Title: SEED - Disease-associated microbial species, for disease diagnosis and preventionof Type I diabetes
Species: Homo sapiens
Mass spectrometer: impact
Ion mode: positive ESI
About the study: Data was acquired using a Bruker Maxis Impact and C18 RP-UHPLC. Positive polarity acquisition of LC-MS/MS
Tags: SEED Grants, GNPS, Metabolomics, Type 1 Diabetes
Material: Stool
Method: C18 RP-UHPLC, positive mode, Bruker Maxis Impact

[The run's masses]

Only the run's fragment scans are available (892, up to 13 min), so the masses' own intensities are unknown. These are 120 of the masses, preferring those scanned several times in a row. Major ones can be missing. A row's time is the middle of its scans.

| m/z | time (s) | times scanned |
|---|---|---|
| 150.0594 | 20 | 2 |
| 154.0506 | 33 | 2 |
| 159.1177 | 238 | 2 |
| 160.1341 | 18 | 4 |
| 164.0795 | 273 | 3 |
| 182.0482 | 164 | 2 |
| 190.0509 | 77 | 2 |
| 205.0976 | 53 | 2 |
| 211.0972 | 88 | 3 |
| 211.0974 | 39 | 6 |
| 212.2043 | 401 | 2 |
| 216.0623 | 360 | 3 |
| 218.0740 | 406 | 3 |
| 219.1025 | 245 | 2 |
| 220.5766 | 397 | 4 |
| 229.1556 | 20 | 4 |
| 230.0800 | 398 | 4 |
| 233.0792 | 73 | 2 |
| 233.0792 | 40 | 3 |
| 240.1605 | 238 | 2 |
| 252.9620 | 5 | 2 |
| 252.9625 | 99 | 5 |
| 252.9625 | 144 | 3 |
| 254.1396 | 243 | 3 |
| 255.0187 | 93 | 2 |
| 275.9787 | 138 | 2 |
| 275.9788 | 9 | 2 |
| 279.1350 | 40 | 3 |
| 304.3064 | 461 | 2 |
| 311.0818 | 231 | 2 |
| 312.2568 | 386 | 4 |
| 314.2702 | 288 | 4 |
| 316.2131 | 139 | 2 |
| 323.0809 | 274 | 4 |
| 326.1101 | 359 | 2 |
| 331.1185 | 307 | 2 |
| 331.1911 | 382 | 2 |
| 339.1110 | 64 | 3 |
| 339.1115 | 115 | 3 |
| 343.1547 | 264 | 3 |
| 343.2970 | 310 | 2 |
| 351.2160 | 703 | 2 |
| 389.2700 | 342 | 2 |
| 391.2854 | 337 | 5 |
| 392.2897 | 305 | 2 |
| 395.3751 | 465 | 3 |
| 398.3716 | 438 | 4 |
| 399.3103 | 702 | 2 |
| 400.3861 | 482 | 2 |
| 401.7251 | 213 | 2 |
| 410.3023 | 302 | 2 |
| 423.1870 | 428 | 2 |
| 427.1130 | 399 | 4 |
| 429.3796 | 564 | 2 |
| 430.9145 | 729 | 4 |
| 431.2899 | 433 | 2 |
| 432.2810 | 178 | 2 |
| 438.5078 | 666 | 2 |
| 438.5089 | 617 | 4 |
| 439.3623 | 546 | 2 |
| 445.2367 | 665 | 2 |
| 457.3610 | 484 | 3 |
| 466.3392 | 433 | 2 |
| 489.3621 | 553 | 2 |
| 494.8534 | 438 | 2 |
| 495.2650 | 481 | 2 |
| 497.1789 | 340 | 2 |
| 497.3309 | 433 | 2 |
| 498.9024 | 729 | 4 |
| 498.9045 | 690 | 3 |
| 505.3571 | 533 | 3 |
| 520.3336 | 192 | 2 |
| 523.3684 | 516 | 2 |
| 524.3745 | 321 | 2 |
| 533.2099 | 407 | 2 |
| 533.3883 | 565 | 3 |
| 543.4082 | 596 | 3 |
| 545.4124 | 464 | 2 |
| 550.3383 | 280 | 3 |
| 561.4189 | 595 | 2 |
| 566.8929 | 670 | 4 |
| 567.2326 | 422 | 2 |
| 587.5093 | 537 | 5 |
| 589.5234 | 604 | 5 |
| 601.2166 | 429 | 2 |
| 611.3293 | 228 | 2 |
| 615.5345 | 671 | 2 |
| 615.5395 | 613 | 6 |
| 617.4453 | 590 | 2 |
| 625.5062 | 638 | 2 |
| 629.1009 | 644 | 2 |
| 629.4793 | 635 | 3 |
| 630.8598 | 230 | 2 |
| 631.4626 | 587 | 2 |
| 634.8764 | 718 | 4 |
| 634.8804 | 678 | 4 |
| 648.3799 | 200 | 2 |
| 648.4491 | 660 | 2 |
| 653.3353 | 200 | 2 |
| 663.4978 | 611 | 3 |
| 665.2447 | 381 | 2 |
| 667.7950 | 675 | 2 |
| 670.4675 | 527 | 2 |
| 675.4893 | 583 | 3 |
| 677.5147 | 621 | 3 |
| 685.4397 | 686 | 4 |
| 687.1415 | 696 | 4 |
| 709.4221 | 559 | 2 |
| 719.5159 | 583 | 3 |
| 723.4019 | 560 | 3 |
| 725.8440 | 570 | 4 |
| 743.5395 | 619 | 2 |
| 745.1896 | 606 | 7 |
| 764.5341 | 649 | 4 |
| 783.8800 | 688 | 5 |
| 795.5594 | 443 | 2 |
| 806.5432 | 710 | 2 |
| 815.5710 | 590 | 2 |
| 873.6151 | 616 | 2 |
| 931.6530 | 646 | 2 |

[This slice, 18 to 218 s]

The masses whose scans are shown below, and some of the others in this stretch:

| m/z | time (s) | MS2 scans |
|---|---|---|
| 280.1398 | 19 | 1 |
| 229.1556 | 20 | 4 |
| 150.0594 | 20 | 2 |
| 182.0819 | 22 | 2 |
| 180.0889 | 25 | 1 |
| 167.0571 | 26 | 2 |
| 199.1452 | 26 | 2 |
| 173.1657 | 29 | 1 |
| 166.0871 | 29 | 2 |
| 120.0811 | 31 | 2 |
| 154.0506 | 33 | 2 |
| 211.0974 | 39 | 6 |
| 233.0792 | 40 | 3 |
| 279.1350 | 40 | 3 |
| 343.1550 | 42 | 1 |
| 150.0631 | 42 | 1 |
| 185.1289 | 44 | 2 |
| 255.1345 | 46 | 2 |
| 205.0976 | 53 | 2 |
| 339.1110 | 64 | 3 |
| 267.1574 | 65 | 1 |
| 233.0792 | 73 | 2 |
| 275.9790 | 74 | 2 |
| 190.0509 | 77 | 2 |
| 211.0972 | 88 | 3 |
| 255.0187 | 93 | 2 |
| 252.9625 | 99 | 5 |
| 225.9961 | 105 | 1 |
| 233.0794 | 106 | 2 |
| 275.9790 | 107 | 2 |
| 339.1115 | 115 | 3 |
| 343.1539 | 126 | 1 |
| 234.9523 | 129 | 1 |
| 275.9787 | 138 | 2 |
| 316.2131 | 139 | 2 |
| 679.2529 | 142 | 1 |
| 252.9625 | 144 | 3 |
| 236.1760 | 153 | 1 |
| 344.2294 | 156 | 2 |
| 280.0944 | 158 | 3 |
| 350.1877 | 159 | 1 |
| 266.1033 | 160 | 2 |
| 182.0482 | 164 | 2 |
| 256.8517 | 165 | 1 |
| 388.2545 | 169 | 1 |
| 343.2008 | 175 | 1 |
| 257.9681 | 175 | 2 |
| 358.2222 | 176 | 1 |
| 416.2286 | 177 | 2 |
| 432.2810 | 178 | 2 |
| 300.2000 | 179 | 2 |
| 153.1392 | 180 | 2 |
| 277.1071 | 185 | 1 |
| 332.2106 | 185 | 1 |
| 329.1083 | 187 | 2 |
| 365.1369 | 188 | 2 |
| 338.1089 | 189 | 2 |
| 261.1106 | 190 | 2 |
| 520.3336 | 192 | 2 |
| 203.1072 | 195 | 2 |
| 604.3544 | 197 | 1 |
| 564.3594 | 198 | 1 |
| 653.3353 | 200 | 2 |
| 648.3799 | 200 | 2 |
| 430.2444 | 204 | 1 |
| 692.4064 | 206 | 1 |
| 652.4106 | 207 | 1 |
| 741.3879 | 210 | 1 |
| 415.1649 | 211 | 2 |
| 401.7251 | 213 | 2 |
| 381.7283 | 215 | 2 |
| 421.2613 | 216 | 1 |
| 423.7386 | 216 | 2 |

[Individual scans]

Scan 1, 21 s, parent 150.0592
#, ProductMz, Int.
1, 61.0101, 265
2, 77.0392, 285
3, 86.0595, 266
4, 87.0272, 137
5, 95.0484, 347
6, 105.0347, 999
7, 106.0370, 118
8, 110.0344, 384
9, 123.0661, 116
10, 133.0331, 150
The ion is C5H12NO2S+. Much of the strong signal is not assigned to this ion.

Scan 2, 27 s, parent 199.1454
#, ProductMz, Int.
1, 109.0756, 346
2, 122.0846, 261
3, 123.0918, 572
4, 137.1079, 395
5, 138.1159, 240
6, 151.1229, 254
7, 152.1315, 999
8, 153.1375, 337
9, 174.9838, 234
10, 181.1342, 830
Ion C10H19N2O2+, likely [M+H]+ of C10H18N2O2; structure open. (p = 0.80). Likely class: Azoles.
Annotated peaks:
- 181.1342: C10H17N2O+
- 151.1229: C9H15N2+
- 137.1079: C8H13N2+
- 123.0918: C7H11N2+
- 122.0846: C7H10N2+•
- 109.0756: C6H9N2+

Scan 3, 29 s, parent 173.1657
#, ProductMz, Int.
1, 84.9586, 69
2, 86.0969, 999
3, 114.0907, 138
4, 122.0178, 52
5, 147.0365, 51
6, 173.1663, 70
Ion C9H21N2O+, likely [M+H]+ of C9H20N2O; structure open. This scan alone may not settle the call. (p = 0.90).
Annotated peaks:
- 173.1663: C9H21N2O+ precursor
- 114.0907: C6H12NO+
- 86.0969: C5H12N+

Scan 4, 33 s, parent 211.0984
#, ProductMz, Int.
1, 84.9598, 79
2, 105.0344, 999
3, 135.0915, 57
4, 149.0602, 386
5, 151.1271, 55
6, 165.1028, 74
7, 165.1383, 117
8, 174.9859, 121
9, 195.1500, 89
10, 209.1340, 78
Small ions: 135.0915 C8H11N2+.

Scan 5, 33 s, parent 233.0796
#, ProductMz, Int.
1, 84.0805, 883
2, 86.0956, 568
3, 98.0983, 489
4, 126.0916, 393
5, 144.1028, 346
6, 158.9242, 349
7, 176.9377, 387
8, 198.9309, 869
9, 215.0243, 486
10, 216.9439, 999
Reads as inorganic or metal-containing ion. This scan alone may not settle the call. (p = 0.73)

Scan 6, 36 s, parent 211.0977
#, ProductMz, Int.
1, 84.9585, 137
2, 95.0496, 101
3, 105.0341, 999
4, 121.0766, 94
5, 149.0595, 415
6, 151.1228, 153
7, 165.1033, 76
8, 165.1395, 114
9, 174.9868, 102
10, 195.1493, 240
Tentative composition C11H15O4+. (p = 0.75).
Annotated peaks:
- 149.0595: C9H9O2+
- 105.0341: C7H5O+
- 95.0496: C6H7O+
Candidates for C11H14O4 [M+H]+, with the chance of each:
- 2-(2-Hydroxyethoxy)ethyl benzoate, O=C(OCCOCCO)c1ccccc1 (0.15)
- other (0.85)

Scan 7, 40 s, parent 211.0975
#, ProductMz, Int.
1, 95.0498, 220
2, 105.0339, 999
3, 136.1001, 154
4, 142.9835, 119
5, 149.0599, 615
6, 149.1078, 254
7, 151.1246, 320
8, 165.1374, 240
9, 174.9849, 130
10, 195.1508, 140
Ion C11H15O4+, likely [M+H]+ of C11H14O4; structure open. (p = 0.78).
Annotated peaks:
- 149.0599: C9H9O2+
- 105.0339: C7H5O+
- 95.0498: C6H7O+
Candidates for C11H14O4 [M+H]+, with the chance of each:
- 2-(2-Hydroxyethoxy)ethyl benzoate, O=C(OCCOCCO)c1ccccc1 (0.34)
- 2-(1-hydroxyethoxy)ethyl benzoate, CC(O)OCCOC(=O)c1ccccc1 (0.04)
- other (0.62)

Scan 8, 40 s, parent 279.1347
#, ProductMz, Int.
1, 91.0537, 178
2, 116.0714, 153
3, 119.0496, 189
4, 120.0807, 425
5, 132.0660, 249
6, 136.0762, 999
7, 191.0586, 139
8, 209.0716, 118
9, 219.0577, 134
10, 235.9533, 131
Tentatively tyrosyl-proline, NC(Cc1ccc(O)cc1)C(=O)N1CCCC1C(=O)O or a related isomer (C14H18N2O4, [M+H]+). (p = 0.63).
Annotated peaks:
- 209.0716: C13H9N2O+
- 191.0586: C10H9NO3+•
- 136.0762: C8H10NO+
- 132.0660: C5H10NO3+
- 120.0807: C8H10N+
- 119.0496: C8H7O+
- 116.0714: C5H10NO2+
- 91.0537: C7H7+

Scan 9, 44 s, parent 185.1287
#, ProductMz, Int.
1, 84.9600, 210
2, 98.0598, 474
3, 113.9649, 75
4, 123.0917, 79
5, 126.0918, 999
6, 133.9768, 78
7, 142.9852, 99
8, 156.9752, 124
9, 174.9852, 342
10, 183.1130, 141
[M+H]+ of C9H16N2O2, probably N-[3-(2-oxopyrrolidin-1-yl)propyl]acetamide, CC(=O)NCCCN1CCCC1=O. (p = 0.72).
Annotated peaks:
- 126.0918: C7H12NO+ (*CCCN1CCCC1=O)
- 123.0917: C7H11N2+
- 98.0598: C5H8NO+
Candidates for C9H16N2O2 [M+H]+, with the chance of each:
- N-[3-(2-oxopyrrolidin-1-yl)propyl]acetamide, CC(=O)NCCCN1CCCC1=O (0.72)
- other (0.28)

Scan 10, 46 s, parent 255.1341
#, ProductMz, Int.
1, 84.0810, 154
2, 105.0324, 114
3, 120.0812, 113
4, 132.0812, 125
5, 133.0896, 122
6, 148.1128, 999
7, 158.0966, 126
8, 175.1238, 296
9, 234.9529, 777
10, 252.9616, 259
Tentative composition C12H19N2O4+. This scan alone may not settle the call. (p = 0.75).
Annotated peaks:
- 175.1238: C11H15N2+
- 158.0966: C11H12N+
- 148.1128: C10H14N+
- 133.0896: C9H11N+•
- 132.0812: C9H10N+
- 120.0812: C8H10N+
- 84.0810: C5H10N+

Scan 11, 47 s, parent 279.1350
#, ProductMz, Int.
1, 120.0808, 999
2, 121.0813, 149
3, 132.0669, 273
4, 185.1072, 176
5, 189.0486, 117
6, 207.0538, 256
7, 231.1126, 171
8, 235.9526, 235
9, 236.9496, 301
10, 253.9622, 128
Tentative composition C14H19N2O4+. (p = 0.52).
Annotated peaks:
- 231.1126: C13H15N2O2+
- 207.0538: C10H9NO4+•
- 185.1072: C12H13N2+
- 120.0808: C8H10N+
Candidates for C14H18N2O4 [M+H]+, with the chance of each:
- NC(Cc1ccccc1)C(=O)N1CC(O)CC1C(=O)O (0.34)
- other (0.66)

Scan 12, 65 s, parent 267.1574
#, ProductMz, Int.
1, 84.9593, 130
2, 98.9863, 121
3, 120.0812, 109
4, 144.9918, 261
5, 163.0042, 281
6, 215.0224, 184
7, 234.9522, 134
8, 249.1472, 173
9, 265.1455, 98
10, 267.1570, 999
Precursor loses H2O to 249.1472. Small ions: 120.0812 C8H10N+. Possible markers: 120.0812 (phenylalanine immonium).

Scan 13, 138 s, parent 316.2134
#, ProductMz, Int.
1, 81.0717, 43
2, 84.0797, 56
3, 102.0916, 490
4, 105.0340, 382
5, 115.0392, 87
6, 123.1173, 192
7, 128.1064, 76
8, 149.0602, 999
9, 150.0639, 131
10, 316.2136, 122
Tentatively the lipid CAR 9:1;O (C16H29NO5, [M+H]+). This scan alone may not settle the call. (p = 0.62).
Annotated peaks:
- 316.2136: C16H30NO5+ precursor
- 149.0602: C9H9O2+
- 128.1064: C7H14NO+
- 123.1173: C9H15+
- 115.0392: C5H7O3+
- 105.0340: C7H5O+
- 102.0916: C5H12NO+

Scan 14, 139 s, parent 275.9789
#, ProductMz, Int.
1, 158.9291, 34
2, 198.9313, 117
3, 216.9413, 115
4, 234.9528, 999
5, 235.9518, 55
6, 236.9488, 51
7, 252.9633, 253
Reads as inorganic or metal-containing ion. (p = 0.80)

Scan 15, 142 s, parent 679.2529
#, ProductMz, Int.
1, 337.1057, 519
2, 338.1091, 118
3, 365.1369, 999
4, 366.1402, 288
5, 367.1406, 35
Tentative formulas, best first: C38H40NaO10+, score 0.34.

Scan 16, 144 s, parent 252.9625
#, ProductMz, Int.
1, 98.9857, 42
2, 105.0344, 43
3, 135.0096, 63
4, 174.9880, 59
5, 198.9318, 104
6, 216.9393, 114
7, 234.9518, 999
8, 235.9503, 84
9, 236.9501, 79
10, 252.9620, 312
Reads as inorganic or metal-containing ion. (p = 0.80)

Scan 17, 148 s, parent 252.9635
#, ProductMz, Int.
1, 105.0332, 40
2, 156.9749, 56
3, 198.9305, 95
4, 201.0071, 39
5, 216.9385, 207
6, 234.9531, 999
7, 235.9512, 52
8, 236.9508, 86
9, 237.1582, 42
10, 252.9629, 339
Reads as inorganic or metal-containing ion. (p = 0.80)

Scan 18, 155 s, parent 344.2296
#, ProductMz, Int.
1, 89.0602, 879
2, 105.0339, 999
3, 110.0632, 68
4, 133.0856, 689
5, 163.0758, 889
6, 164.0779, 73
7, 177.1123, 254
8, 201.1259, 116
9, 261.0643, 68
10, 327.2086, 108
[M+NH4]+ of C14H30O8, probably heptaethylene glycol, OCCOCCOCCOCCOCCOCCOCCO. (p = 0.88).
Annotated peaks:
- 177.1123: C8H17O4+ (*CCOCCOCCOCCO)
- 163.0758: C10H11O2+
- 133.0856: C6H13O3+ (*CCOCCOCCO)
- 105.0339: C7H5O+
- 89.0602: C4H9O2+ (*CCOCCO)
Candidates for C14H30O8 [M+NH4]+, with the chance of each:
- heptaethylene glycol, OCCOCCOCCOCCOCCOCCOCCO (0.88)
- other (0.12)

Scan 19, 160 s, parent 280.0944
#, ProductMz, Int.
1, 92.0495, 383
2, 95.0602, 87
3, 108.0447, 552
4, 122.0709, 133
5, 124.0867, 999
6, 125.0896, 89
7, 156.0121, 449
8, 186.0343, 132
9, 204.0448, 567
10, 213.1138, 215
Small ions: 124.0867 C6H10N3+, 122.0709 C6H8N3+, 108.0447 C6H6NO+, 95.0602 C5H7N2+, 92.0495 C6H6N+.

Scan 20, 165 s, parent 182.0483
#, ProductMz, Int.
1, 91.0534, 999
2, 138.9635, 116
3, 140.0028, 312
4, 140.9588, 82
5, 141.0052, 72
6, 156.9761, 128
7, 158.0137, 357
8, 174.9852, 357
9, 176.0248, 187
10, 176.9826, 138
Unassigned.

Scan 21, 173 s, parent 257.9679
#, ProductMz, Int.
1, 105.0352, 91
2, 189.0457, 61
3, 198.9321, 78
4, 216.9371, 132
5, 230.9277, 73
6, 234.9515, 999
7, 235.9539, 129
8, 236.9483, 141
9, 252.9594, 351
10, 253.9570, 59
Reads as inorganic or metal-containing ion. (p = 0.80)

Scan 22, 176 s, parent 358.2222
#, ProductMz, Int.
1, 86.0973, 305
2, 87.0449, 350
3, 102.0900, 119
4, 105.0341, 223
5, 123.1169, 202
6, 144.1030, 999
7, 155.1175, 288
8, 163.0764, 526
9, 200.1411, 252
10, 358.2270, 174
Small ions: 123.1169 C9H15+.

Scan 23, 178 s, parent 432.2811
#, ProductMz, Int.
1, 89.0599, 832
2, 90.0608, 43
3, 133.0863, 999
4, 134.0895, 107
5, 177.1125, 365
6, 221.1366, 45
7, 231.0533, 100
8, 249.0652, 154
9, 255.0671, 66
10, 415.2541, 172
[M+NH4]+ of C18H38O10, probably Nonaethylene glycol, OCCOCCOCCOCCOCCOCCOCCOCCOCCO. (p = 0.85). Likely class: Organooxygen compounds.
Annotated peaks:
- 415.2541: C18H39O10+
- 177.1125: C8H17O4+ (*CCOCCOCCOCCO)
- 133.0863: C6H13O3+ (*CCOCCOCCO)
- 89.0599: C4H9O2+ (*CCOCCO)
Candidates for C18H38O10 [M+NH4]+, with the chance of each:
- Nonaethylene glycol, OCCOCCOCCOCCOCCOCCOCCOCCOCCO (0.85)
- other (0.15)

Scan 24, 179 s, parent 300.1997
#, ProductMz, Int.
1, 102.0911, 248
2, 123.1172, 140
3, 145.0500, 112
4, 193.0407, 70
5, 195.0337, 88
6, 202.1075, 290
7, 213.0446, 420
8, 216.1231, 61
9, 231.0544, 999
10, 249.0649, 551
Small ions: 123.1172 C9H15+.

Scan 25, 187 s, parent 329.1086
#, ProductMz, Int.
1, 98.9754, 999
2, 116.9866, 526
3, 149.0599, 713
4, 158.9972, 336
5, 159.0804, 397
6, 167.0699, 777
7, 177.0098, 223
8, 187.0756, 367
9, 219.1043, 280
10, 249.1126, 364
Likely calcium adduct ion: CaC18H20NONa+. (p = 0.55)

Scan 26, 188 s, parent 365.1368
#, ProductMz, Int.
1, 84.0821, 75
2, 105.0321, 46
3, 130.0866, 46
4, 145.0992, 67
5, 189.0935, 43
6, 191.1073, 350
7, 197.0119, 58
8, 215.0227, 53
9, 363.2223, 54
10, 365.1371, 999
Small ions: 130.0866 C6H12NO2+.

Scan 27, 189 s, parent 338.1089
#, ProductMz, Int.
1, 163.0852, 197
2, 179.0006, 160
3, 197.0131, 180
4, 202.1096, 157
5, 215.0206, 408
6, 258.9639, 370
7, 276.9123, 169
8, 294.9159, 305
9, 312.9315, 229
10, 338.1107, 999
Unknown.

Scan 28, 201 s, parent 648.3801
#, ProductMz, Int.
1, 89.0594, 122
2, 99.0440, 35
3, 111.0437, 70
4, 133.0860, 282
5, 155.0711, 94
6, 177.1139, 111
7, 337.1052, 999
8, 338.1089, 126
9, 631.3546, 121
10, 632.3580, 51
Ion C28H58NO15+, likely [M+NH4]+ of C28H54O15; structure open.

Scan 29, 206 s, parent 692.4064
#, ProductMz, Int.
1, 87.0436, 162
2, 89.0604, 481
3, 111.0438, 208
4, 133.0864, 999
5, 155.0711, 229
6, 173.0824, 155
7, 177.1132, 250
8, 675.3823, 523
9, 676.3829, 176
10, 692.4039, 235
Ion C30H62NO16+, likely [M+NH4]+ of C30H58O16; structure open. (p = 0.89).
Annotated peaks:
- 692.4039: C30H62NO16+ precursor
- 675.3823: C30H59O16+
- 177.1132: C8H17O4+
- 155.0711: C8H11O3+
- 133.0864: C6H13O3+
- 111.0438: C6H7O2+
- 89.0604: C4H9O2+
- 87.0436: C4H7O2+
Candidates for C30H58O16 [M+NH4]+, with the chance of each:
- OCCOCCOCCOCCOCCOCCOC1COC2C(OCCOCCOCCOCCOCCOCCO)COC12 (in silico) (0.08)
- O=C(O)CCCCC(=O)OCCOCCOCCOCCOCCOCCOCCOCCOCCOCCOCCOCCO (0.04)
- O=C(CCCCC(=O)OCCOCCOCCOCCOCCOCCO)OCCOCCOCCOCCOCCOCCO (in silico) (0.03)
- other (0.85)

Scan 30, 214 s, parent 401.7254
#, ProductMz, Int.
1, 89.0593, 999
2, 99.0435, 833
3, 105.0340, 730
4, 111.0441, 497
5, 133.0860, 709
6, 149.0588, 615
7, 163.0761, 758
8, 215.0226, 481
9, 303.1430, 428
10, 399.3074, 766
Small ions: 133.0860 C6H13O3+, 111.0441 C6H7O2+, 89.0593 C4H9O2+. Possible markers: 133.0860 (polyethylene glycol unit), 89.0593 (polyethylene glycol unit).

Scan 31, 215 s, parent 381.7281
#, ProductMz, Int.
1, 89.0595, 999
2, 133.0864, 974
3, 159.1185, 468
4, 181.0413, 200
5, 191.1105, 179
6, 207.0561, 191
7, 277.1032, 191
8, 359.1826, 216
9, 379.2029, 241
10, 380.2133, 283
Small ions: 133.0864 C6H13O3+, 89.0595 C4H9O2+. Possible markers: 133.0864 (polyethylene glycol unit), 89.0595 (polyethylene glycol unit).

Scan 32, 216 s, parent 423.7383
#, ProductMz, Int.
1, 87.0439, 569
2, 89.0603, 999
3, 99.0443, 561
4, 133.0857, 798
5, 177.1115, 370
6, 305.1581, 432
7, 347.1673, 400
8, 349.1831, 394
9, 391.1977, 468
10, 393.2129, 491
Small ions: 99.0443 C5H7O2+, 89.0603 C4H9O2+, 87.0439 C4H7O2+. Possible markers: 89.0603 (polyethylene glycol unit).

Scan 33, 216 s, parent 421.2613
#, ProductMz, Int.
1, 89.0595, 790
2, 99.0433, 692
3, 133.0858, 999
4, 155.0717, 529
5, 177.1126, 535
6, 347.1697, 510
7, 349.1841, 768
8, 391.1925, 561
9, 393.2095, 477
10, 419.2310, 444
Small ions: 133.0858 C6H13O3+, 89.0595 C4H9O2+. Possible markers: 133.0858 (polyethylene glycol unit), 89.0595 (polyethylene glycol unit).

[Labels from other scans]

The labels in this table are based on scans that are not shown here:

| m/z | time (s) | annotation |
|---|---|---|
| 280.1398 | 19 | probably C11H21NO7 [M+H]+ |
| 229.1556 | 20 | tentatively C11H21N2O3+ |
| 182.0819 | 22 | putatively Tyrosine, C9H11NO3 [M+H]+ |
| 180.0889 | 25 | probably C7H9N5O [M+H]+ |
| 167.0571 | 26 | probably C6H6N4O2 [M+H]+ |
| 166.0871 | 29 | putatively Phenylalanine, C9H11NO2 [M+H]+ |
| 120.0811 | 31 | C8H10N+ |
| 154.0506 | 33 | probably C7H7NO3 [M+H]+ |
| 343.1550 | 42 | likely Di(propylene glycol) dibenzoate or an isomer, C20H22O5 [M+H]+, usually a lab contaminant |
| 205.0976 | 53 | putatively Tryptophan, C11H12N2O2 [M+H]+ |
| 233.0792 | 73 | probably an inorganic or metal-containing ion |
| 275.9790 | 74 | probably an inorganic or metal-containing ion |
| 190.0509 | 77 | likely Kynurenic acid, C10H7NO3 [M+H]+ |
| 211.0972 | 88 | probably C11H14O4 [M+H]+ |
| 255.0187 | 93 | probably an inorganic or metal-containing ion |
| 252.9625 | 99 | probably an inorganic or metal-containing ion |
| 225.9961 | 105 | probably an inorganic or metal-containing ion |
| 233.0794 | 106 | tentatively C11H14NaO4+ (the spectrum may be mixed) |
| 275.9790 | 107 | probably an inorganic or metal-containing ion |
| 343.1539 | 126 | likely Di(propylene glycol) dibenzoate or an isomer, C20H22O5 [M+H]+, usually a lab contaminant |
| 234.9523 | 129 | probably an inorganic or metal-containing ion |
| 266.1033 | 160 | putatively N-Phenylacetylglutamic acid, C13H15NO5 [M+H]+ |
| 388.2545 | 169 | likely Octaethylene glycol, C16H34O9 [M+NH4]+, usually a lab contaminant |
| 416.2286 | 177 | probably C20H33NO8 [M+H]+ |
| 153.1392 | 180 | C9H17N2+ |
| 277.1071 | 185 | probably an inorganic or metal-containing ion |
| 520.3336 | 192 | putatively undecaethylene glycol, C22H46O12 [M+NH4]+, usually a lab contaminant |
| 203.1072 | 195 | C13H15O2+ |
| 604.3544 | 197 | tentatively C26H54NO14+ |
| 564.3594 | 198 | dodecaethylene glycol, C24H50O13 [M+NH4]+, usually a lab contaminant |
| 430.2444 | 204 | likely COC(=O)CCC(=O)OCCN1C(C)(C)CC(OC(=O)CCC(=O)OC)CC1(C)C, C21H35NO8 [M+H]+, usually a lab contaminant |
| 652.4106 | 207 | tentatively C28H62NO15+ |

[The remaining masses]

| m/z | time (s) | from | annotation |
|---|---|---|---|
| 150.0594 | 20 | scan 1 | probably C5H12NO2S+ (the spectrum may be mixed) |
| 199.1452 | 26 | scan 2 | probably C10H18N2O2 [M+H]+ |
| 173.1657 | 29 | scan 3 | probably C9H20N2O [M+H]+ |
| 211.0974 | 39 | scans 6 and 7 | probably C11H14O4 [M+H]+ |
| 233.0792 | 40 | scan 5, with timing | probably [M+Na]+ of the molecule that gives 211.0974 (C11H14O4) |
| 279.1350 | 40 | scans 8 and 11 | tentatively tyrosyl-proline or an isomer, C14H18N2O4 [M+H]+ |
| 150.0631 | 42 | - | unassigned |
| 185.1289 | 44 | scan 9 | likely N-[3-(2-oxopyrrolidin-1-yl)propyl]acetamide, C9H16N2O2 [M+H]+ |
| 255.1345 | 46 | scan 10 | tentatively C12H19N2O4+ |
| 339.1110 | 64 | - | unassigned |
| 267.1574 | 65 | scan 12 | unassigned |
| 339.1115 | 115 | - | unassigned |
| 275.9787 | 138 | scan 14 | probably an inorganic or metal-containing ion |
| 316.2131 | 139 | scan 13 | tentatively CAR 9:1;O, C16H29NO5 [M+H]+ |
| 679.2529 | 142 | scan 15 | unassigned |
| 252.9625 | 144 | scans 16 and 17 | probably an inorganic or metal-containing ion |
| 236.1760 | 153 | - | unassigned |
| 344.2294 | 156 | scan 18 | likely heptaethylene glycol, C14H30O8 [M+NH4]+, usually a lab contaminant |
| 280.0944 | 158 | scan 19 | unassigned |
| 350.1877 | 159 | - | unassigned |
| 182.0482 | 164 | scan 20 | unassigned |
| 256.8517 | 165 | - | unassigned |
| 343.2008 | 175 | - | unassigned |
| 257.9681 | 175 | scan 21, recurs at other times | probably an inorganic or metal-containing ion (perhaps background, or a peak's tail) |
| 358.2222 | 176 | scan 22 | unassigned |
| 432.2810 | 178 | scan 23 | likely Nonaethylene glycol, C18H38O10 [M+NH4]+, usually a lab contaminant |
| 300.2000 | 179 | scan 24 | unassigned |
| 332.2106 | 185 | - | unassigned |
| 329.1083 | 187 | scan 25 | probably a calcium adduct ion |
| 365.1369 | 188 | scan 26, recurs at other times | unassigned (perhaps background, or a peak's tail) |
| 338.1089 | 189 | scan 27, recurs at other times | unassigned (perhaps background, or a peak's tail) |
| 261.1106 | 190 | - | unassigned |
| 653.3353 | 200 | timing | probably [M+Na]+ of the molecule that gives 648.3799 (C28H54O15) |
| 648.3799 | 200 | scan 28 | probably C28H54O15 [M+NH4]+ |
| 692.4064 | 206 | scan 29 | probably C30H58O16 [M+NH4]+ |
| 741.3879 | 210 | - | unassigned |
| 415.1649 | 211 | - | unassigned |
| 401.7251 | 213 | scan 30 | unassigned |
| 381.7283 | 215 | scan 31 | unassigned |
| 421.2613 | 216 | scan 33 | unassigned |
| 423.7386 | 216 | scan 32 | unassigned |

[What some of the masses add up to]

- At 39 s, 2 masses probably come from one molecule, C11H14O4: 211.0974 [M+H]+ and 233.0792 [M+Na]+.
- At 200 s, 2 masses probably come from one molecule, C28H54O15: 648.3799 [M+NH4]+ and 653.3353 [M+Na]+.